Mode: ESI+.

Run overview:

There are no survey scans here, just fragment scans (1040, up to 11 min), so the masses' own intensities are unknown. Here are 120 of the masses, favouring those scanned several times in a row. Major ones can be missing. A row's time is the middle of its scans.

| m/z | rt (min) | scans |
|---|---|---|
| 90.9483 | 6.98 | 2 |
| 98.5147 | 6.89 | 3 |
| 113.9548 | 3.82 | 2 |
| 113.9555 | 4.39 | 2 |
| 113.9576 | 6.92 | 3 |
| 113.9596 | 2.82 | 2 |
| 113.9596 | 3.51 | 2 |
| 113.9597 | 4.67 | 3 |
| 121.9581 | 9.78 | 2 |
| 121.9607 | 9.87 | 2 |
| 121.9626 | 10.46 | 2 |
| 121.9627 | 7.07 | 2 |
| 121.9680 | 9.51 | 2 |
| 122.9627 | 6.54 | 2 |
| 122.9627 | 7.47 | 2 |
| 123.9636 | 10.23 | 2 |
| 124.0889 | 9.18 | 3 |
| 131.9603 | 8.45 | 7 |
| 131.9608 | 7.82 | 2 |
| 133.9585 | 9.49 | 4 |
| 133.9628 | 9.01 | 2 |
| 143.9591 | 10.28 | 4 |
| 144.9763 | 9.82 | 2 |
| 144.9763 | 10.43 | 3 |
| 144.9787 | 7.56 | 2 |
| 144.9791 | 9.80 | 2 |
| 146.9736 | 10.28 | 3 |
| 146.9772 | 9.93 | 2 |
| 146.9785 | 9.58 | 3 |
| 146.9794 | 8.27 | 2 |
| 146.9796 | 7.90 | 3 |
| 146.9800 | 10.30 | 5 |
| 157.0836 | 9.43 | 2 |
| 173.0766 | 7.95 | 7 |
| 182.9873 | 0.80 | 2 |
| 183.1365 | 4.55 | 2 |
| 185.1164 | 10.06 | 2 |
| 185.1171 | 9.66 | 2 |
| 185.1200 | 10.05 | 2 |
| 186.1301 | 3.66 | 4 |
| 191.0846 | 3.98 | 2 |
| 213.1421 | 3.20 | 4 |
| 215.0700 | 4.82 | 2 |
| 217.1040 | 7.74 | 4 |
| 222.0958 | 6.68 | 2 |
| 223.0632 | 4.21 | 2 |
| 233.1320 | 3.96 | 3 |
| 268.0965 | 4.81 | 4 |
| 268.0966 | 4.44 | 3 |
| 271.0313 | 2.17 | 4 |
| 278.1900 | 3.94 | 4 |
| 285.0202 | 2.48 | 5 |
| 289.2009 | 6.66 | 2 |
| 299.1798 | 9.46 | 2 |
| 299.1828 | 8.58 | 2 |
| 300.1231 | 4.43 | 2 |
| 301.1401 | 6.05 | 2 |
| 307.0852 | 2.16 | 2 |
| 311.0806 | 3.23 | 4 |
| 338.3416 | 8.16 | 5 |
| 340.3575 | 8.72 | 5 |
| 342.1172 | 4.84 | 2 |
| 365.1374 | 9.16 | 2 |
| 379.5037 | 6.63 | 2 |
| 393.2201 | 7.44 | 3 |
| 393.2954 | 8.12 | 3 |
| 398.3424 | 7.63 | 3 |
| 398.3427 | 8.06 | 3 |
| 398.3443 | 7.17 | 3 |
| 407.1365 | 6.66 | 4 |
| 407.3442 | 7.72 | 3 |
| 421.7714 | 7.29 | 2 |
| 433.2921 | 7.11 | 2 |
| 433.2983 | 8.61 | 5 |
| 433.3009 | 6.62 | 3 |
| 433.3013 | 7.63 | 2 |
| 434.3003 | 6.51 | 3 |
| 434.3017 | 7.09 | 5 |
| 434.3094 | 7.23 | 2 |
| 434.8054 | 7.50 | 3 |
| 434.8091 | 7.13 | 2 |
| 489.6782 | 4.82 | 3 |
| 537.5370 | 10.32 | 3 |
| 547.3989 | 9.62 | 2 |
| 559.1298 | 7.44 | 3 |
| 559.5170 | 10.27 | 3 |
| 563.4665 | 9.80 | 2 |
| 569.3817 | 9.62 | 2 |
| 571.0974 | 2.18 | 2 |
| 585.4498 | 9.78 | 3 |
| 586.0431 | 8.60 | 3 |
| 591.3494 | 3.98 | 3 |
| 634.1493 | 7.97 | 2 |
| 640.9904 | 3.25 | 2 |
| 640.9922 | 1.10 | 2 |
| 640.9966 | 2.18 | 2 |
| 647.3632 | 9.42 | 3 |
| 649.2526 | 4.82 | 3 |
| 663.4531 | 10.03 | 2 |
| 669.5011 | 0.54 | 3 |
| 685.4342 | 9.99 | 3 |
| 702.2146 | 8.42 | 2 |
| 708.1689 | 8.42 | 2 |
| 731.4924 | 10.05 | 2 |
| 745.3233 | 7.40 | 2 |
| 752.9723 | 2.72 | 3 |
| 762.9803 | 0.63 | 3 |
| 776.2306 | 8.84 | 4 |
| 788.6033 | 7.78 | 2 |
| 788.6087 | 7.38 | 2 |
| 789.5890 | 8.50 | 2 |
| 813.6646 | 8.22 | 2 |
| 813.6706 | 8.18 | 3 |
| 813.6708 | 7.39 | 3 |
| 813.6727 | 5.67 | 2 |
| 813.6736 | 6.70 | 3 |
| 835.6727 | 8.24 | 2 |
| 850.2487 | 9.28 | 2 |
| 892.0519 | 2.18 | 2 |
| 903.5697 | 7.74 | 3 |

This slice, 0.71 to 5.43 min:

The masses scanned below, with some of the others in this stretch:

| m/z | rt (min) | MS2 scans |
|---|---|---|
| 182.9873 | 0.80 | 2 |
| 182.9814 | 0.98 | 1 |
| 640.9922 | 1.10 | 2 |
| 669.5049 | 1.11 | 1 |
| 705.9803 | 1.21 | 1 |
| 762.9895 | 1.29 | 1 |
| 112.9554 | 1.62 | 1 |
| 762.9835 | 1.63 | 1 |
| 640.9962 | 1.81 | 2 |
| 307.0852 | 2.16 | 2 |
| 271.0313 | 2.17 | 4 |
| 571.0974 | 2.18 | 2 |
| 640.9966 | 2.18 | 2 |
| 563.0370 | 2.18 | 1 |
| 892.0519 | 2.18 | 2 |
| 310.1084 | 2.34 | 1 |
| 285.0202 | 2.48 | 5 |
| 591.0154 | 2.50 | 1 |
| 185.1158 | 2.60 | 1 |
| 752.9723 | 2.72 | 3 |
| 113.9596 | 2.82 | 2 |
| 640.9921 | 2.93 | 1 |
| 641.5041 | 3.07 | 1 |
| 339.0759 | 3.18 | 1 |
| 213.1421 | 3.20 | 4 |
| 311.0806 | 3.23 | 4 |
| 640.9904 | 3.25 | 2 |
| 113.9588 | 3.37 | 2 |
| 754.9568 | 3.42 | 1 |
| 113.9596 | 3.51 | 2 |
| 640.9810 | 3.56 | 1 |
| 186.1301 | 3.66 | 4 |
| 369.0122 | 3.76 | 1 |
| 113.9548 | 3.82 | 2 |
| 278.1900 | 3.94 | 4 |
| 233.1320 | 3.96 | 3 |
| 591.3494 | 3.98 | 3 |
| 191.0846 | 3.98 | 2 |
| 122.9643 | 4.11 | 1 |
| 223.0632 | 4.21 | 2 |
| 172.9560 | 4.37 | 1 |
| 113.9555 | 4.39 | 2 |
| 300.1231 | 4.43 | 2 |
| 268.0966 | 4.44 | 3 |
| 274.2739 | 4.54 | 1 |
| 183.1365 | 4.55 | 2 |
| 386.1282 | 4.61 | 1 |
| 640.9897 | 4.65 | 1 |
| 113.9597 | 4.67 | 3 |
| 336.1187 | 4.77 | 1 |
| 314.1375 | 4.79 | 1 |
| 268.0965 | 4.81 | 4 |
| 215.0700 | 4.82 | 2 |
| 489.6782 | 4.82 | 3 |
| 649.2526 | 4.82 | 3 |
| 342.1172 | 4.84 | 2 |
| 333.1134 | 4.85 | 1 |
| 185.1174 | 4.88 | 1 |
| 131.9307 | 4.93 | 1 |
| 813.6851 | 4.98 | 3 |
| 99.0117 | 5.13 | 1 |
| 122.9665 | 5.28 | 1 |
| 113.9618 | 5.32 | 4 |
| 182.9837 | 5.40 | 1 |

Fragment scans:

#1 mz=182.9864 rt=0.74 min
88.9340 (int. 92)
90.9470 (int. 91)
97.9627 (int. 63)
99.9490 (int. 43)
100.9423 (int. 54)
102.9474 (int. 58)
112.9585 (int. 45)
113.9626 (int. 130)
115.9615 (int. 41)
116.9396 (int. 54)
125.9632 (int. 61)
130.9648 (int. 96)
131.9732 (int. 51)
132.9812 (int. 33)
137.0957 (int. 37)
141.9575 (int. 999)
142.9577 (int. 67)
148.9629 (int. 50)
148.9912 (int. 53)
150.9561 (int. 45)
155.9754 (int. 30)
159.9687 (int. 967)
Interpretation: Reads as inorganic or metal-containing ion.

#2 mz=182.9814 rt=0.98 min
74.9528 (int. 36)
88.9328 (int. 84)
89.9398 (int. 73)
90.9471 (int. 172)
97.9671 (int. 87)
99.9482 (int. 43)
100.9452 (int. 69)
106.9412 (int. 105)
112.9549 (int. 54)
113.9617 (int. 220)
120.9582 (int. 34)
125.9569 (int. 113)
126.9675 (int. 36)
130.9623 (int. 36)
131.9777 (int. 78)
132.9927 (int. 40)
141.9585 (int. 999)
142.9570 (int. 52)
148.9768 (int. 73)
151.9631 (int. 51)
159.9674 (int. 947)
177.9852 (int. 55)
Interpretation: Reads as inorganic or metal-containing ion.

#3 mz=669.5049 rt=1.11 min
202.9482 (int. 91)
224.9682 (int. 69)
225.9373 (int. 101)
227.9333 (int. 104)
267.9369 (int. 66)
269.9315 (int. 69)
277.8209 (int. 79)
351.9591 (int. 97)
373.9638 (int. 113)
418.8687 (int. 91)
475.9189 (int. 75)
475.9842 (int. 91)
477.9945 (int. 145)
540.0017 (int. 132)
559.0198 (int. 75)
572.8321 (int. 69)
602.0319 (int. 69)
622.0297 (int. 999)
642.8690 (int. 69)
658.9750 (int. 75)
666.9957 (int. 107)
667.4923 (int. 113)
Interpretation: Reads as inorganic or metal-containing ion.

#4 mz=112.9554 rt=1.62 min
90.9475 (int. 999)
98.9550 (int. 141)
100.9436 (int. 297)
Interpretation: Tentative composition C2H3Cl2O+. Some main peaks are unassigned, so the spectrum may be mixed.

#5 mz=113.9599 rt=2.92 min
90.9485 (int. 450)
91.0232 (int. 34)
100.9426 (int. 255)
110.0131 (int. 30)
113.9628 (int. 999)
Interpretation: Reads as inorganic or metal-containing ion.

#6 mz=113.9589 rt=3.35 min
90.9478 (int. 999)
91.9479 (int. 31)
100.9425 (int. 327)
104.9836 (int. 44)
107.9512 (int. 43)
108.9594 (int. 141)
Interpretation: Reads as inorganic or metal-containing ion.

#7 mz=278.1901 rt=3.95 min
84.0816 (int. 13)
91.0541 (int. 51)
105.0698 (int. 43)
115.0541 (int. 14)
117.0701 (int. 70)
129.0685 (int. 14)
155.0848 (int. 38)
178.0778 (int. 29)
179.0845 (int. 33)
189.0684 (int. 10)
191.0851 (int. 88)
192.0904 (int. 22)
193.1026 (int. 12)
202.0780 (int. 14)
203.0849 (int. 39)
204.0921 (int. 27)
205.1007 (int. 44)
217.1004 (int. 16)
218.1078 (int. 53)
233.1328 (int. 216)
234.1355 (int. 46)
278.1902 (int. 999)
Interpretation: The ion is C20H24N+. Class: Dibenzocycloheptenes.
Annotated peaks:
- 84.0816 C5H10N+ loss of C15H14
- 91.0541 C7H7+ loss of C13H17N
- 105.0698 C8H9+ loss of C12H15N
- 115.0541 C9H7+ loss of C11H17N
- 117.0701 C9H9+ loss of C11H15N
- 155.0848 C12H11+ loss of C8H13N
- 178.0778 C14H10+•
- 179.0845 C14H11+ loss of C6H13N
- 191.0851 C15H11+ loss of C5H13N
- 204.0921 C16H12+•
- 205.1007 C16H13+ loss of C4H11N
- 218.1078 C17H14+•
- 233.1328 C18H17+ loss of C2H7N
- 278.1902 C20H24N+ precursor

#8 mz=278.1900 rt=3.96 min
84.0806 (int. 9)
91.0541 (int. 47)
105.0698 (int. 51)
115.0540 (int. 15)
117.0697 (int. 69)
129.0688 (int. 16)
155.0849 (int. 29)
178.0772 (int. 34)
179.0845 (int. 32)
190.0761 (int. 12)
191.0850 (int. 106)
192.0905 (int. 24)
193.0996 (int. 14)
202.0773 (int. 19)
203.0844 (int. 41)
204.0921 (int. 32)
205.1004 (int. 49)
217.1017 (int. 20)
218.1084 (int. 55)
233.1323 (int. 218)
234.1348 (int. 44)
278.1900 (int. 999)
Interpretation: The ion is C20H24N+. Class: Dibenzocycloheptenes.
Annotated peaks:
- 84.0806 C5H10N+ loss of C15H14
- 91.0541 C7H7+ loss of C13H17N
- 105.0698 C8H9+ loss of C12H15N
- 115.0540 C9H7+ loss of C11H17N
- 117.0697 C9H9+ loss of C11H15N
- 129.0688 C10H9+ loss of C10H15N
- 155.0849 C12H11+ loss of C8H13N
- 178.0772 C14H10+•
- 179.0845 C14H11+ loss of C6H13N
- 191.0850 C15H11+ loss of C5H13N
- 204.0921 C16H12+•
- 205.1004 C16H13+ loss of C4H11N
- 218.1084 C17H14+•
- 233.1323 C18H17+ loss of C2H7N
- 278.1900 C20H24N+ precursor

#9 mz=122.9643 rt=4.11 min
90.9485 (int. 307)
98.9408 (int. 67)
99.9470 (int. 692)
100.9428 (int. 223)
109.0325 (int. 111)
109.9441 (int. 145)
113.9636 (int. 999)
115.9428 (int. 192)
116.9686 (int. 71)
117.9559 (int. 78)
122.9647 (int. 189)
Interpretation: Reads as inorganic or metal-containing ion.

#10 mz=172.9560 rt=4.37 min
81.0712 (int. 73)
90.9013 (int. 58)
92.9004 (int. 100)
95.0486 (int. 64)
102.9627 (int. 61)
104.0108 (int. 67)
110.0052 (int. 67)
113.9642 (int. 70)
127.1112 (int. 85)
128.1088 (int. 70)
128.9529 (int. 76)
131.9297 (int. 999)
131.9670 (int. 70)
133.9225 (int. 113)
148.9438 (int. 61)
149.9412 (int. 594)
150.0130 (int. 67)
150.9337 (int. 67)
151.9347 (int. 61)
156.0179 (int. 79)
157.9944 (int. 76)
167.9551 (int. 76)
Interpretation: Reads as inorganic or metal-containing ion.

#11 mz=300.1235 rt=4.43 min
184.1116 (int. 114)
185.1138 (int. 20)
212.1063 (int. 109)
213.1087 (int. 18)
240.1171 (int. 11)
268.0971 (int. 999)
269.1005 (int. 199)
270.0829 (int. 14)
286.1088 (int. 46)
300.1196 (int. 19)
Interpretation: Likely formula C17H17NO4 ([M+H]+, ion C17H18NO4+). Class: Coumarins and derivatives.
Annotated peaks:
- 184.1116 C13H14N+ loss of C4H4O4
- 212.1063 C14H14NO+ loss of C3H4O3
- 268.0971 C16H14NO3+ loss of CH4O
- 300.1196 C17H18NO4+ precursor
Possible structures for C17H17NO4 [M+H]+ (probability):
- COC(=O)c1cc2cc3c4c(c2oc1=O)CCCN4CCC3 (in silico) 20%
- something else 80%

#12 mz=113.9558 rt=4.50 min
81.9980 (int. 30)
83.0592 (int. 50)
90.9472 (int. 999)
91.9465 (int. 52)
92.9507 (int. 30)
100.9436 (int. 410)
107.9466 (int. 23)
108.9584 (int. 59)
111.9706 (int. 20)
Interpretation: Reads as inorganic or metal-containing ion.

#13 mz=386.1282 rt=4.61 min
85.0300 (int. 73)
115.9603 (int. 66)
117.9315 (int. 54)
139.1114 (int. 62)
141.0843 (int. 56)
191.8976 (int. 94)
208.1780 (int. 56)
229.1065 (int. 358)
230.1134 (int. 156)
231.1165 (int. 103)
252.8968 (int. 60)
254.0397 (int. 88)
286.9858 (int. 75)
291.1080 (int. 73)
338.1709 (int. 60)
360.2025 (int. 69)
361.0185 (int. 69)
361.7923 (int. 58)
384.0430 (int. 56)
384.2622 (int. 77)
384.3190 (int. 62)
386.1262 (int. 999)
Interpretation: No confident formula. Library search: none.

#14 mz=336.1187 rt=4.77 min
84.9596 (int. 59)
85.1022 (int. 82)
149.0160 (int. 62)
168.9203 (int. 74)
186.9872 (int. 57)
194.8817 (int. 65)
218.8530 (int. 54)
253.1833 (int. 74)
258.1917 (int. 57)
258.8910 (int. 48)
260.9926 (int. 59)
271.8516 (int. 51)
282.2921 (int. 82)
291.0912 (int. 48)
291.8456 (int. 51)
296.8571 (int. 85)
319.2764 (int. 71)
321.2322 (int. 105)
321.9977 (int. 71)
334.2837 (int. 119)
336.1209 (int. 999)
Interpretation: The ion is C18H19NNaO4+. This ion alone may not settle the call.

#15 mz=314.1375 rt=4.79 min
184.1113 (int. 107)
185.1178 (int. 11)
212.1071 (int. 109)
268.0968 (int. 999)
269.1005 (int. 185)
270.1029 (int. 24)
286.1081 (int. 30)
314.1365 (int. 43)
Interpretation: Likely Coumarin 314, CCOC(=O)c1cc2cc3c4c(c2oc1=O)CCCN4CCC3 (C18H19NO4, [M+H]+). Class: Coumarins and derivatives.
Annotated peaks:
- 184.1113 C13H14N+ loss of C5H6O4
- 212.1071 C14H14NO+ loss of C4H6O3
- 268.0968 C16H14NO3+ loss of C2H6O
- 314.1365 C18H20NO4+ precursor
Possible structures for C18H19NO4 [M+H]+ (probability):
- Coumarin 314, CCOC(=O)c1cc2cc3c4c(c2oc1=O)CCCN4CCC3 84%
- something else 16%

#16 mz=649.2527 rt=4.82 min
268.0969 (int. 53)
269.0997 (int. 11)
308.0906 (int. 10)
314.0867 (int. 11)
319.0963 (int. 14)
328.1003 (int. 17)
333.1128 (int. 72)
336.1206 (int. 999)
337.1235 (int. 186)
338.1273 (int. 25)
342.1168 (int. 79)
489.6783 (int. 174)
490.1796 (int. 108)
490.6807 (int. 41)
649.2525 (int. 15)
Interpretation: The ion is C36H38N2NaO8+.
Annotated peaks:
- 268.0969 C16H14NO3+
- 333.1128 C21H17O4+
- 336.1206 C18H19NNaO4+
- 490.1796 C35H24NO2+
- 649.2525 C36H38N2NaO8+ precursor

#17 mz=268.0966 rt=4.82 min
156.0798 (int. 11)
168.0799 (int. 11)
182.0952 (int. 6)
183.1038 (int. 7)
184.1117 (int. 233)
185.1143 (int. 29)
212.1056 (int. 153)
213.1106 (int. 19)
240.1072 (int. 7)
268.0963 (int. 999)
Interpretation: The ion is C16H14NO3+. Class: Coumarins and derivatives.
Annotated peaks:
- 156.0798 C11H10N+ loss of C5H4O3
- 168.0799 C12H10N+ loss of C4H4O3
- 184.1117 C13H14N+ loss of C3O3
- 212.1056 C14H14NO+ loss of C2O2
- 268.0963 C16H14NO3+ precursor

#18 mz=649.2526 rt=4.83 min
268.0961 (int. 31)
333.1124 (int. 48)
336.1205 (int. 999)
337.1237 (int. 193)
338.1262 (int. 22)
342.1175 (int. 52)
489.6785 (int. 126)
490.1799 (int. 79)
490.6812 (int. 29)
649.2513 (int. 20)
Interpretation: The ion is C36H38N2NaO8+.
Annotated peaks:
- 333.1124 C21H17O4+
- 336.1205 C18H19NNaO4+
- 342.1175 C15H20NO8+
- 490.1799 C35H24NO2+
- 649.2513 C36H38N2NaO8+ precursor

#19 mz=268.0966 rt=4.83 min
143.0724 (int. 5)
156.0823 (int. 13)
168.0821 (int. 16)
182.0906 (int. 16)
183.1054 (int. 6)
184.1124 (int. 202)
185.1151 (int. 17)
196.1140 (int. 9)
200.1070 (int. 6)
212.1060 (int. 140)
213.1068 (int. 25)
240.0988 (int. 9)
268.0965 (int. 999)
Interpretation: The ion is C16H14NO3+. Class: Coumarins and derivatives.
Annotated peaks:
- 184.1124 C13H14N+ loss of C3O3
- 212.1060 C14H14NO+ loss of C2O2
- 268.0965 C16H14NO3+ precursor

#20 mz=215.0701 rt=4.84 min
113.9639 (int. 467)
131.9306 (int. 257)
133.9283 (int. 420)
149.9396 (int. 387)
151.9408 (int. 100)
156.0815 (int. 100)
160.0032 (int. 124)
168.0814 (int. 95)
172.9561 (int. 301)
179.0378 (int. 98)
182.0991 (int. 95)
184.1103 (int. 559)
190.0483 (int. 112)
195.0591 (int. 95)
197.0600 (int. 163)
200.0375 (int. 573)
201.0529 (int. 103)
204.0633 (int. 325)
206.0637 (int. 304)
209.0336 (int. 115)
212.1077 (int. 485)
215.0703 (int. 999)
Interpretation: Tentative composition C13H11O3+. Some main peaks are unassigned, so the spectrum may be mixed.

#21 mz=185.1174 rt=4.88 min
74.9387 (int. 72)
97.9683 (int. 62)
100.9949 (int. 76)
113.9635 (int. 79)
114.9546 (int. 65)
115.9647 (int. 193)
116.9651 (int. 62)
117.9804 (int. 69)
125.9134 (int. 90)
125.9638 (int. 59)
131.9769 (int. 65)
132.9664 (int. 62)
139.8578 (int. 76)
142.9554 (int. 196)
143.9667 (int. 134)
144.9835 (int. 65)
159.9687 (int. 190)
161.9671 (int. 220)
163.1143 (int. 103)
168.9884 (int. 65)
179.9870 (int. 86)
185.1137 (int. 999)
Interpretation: No confident formula. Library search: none.

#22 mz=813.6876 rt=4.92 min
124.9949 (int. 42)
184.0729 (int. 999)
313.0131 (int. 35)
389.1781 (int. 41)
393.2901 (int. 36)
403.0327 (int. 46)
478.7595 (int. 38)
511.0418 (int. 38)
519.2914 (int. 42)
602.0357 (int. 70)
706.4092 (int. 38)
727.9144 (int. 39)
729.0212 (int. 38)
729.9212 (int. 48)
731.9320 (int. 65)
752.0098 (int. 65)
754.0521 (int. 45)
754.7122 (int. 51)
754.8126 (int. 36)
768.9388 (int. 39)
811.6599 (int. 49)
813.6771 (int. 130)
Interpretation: Lipid: SM 42:2;O2 (C47H93N2O6P, [M+H]+).
Annotated peaks:
- 184.0729 C5H15NO4P+
- 813.6771 C47H94N2O6P+ precursor

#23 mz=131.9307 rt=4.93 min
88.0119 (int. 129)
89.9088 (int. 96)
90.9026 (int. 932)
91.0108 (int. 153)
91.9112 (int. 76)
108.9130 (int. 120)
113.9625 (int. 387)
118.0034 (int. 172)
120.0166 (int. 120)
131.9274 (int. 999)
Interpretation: Reads as inorganic or metal-containing ion.

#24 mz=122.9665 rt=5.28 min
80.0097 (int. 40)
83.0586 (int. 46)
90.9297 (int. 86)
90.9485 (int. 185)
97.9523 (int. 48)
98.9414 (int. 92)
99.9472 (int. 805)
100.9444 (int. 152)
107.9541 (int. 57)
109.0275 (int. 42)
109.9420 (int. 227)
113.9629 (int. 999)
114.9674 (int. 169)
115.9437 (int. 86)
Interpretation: Reads as inorganic or metal-containing ion.

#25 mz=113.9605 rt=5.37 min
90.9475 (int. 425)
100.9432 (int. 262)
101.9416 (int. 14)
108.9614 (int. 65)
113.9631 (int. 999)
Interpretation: Reads as inorganic or metal-containing ion. A better scan would help confirm this.

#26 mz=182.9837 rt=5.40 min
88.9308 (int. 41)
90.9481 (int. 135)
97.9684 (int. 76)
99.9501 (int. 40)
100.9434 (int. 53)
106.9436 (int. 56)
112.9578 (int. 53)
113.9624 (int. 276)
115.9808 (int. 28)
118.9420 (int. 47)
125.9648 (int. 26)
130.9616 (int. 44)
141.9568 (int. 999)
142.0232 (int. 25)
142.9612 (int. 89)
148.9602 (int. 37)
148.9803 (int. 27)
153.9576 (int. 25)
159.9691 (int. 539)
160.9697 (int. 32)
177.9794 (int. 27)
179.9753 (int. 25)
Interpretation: Reads as inorganic or metal-containing ion.

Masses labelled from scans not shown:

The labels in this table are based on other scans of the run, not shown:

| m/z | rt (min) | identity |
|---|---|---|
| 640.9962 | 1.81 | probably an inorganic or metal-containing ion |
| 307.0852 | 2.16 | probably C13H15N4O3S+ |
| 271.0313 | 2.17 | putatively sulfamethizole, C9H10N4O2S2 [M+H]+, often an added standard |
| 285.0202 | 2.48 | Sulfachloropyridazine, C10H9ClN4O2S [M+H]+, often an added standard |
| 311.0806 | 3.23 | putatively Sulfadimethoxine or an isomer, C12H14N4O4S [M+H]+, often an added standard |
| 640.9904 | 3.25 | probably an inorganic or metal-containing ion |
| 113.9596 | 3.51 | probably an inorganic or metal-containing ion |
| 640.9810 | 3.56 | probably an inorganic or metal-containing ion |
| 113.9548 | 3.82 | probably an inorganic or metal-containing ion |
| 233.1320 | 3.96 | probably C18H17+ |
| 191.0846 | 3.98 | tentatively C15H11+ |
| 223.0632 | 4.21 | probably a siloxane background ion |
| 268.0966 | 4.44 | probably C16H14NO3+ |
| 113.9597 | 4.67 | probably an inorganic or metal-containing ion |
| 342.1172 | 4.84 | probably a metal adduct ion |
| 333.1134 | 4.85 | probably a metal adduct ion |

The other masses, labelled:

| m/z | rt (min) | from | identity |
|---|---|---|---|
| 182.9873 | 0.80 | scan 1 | probably an inorganic or metal-containing ion |
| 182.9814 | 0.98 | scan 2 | probably an inorganic or metal-containing ion |
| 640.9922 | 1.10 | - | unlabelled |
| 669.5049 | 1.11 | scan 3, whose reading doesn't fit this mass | unlabelled |
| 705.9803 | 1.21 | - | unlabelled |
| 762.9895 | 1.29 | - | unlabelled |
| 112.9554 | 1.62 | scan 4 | tentatively C2H3Cl2O+ (the spectrum may be mixed) |
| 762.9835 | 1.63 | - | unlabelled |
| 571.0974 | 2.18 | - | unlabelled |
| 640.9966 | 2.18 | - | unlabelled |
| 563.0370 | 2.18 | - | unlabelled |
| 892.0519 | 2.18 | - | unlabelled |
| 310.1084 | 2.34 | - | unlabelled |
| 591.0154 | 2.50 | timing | probably [2M+Na]+ of the molecule that gives 285.0202 (Sulfachloropyridazine), often an added standard |
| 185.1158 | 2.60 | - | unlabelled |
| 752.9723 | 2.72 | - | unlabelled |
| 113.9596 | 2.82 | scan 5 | probably an inorganic or metal-containing ion |
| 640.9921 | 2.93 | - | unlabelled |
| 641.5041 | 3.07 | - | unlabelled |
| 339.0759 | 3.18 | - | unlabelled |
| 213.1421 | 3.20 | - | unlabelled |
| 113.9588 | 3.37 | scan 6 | probably an inorganic or metal-containing ion |
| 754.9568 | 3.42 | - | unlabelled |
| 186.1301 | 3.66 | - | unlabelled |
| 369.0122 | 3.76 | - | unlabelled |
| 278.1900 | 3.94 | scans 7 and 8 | C20H24N+ |
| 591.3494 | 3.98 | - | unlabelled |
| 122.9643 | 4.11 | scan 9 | probably an inorganic or metal-containing ion |
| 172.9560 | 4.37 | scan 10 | probably an inorganic or metal-containing ion |
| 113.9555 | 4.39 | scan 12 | probably an inorganic or metal-containing ion |
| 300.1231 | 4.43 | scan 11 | probably C17H17NO4 [M+H]+ |
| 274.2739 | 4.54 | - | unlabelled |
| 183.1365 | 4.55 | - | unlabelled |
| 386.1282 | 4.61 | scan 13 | unlabelled |
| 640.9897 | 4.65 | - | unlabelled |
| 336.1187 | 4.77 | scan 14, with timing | probably [M+Na]+ of the molecule that gives 314.1375 (likely Coumarin 314), usually a lab contaminant |
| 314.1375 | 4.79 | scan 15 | likely Coumarin 314, C18H19NO4 [M+H]+, usually a lab contaminant |
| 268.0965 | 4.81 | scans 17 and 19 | C16H14NO3+ |
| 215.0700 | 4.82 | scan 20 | tentatively C13H11O3+ (the spectrum may be mixed) |
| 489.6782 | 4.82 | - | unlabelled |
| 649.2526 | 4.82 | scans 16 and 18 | C36H38N2NaO8+ |
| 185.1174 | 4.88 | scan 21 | unlabelled |
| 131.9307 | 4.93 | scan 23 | probably an inorganic or metal-containing ion |
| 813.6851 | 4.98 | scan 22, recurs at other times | SM 42:2;O2, C47H93N2O6P [M+H]+ (perhaps background, or a peak's tail) |
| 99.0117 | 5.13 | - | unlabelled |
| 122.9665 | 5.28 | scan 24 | probably an inorganic or metal-containing ion |
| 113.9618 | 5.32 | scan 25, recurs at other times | probably an inorganic or metal-containing ion (perhaps background, or a peak's tail) |
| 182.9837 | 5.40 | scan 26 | probably an inorganic or metal-containing ion |

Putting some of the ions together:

- At 2.48 min, 2 masses probably come from one molecule, Sulfachloropyridazine (C10H9ClN4O2S), often an added standard: 285.0202 [M+H]+ and 591.0154 [2M+Na]+.
- At 4.79 min, 2 masses probably come from one molecule, likely Coumarin 314 (C18H19NO4), usually a lab contaminant: 314.1375 [M+H]+ and 336.1187 [M+Na]+.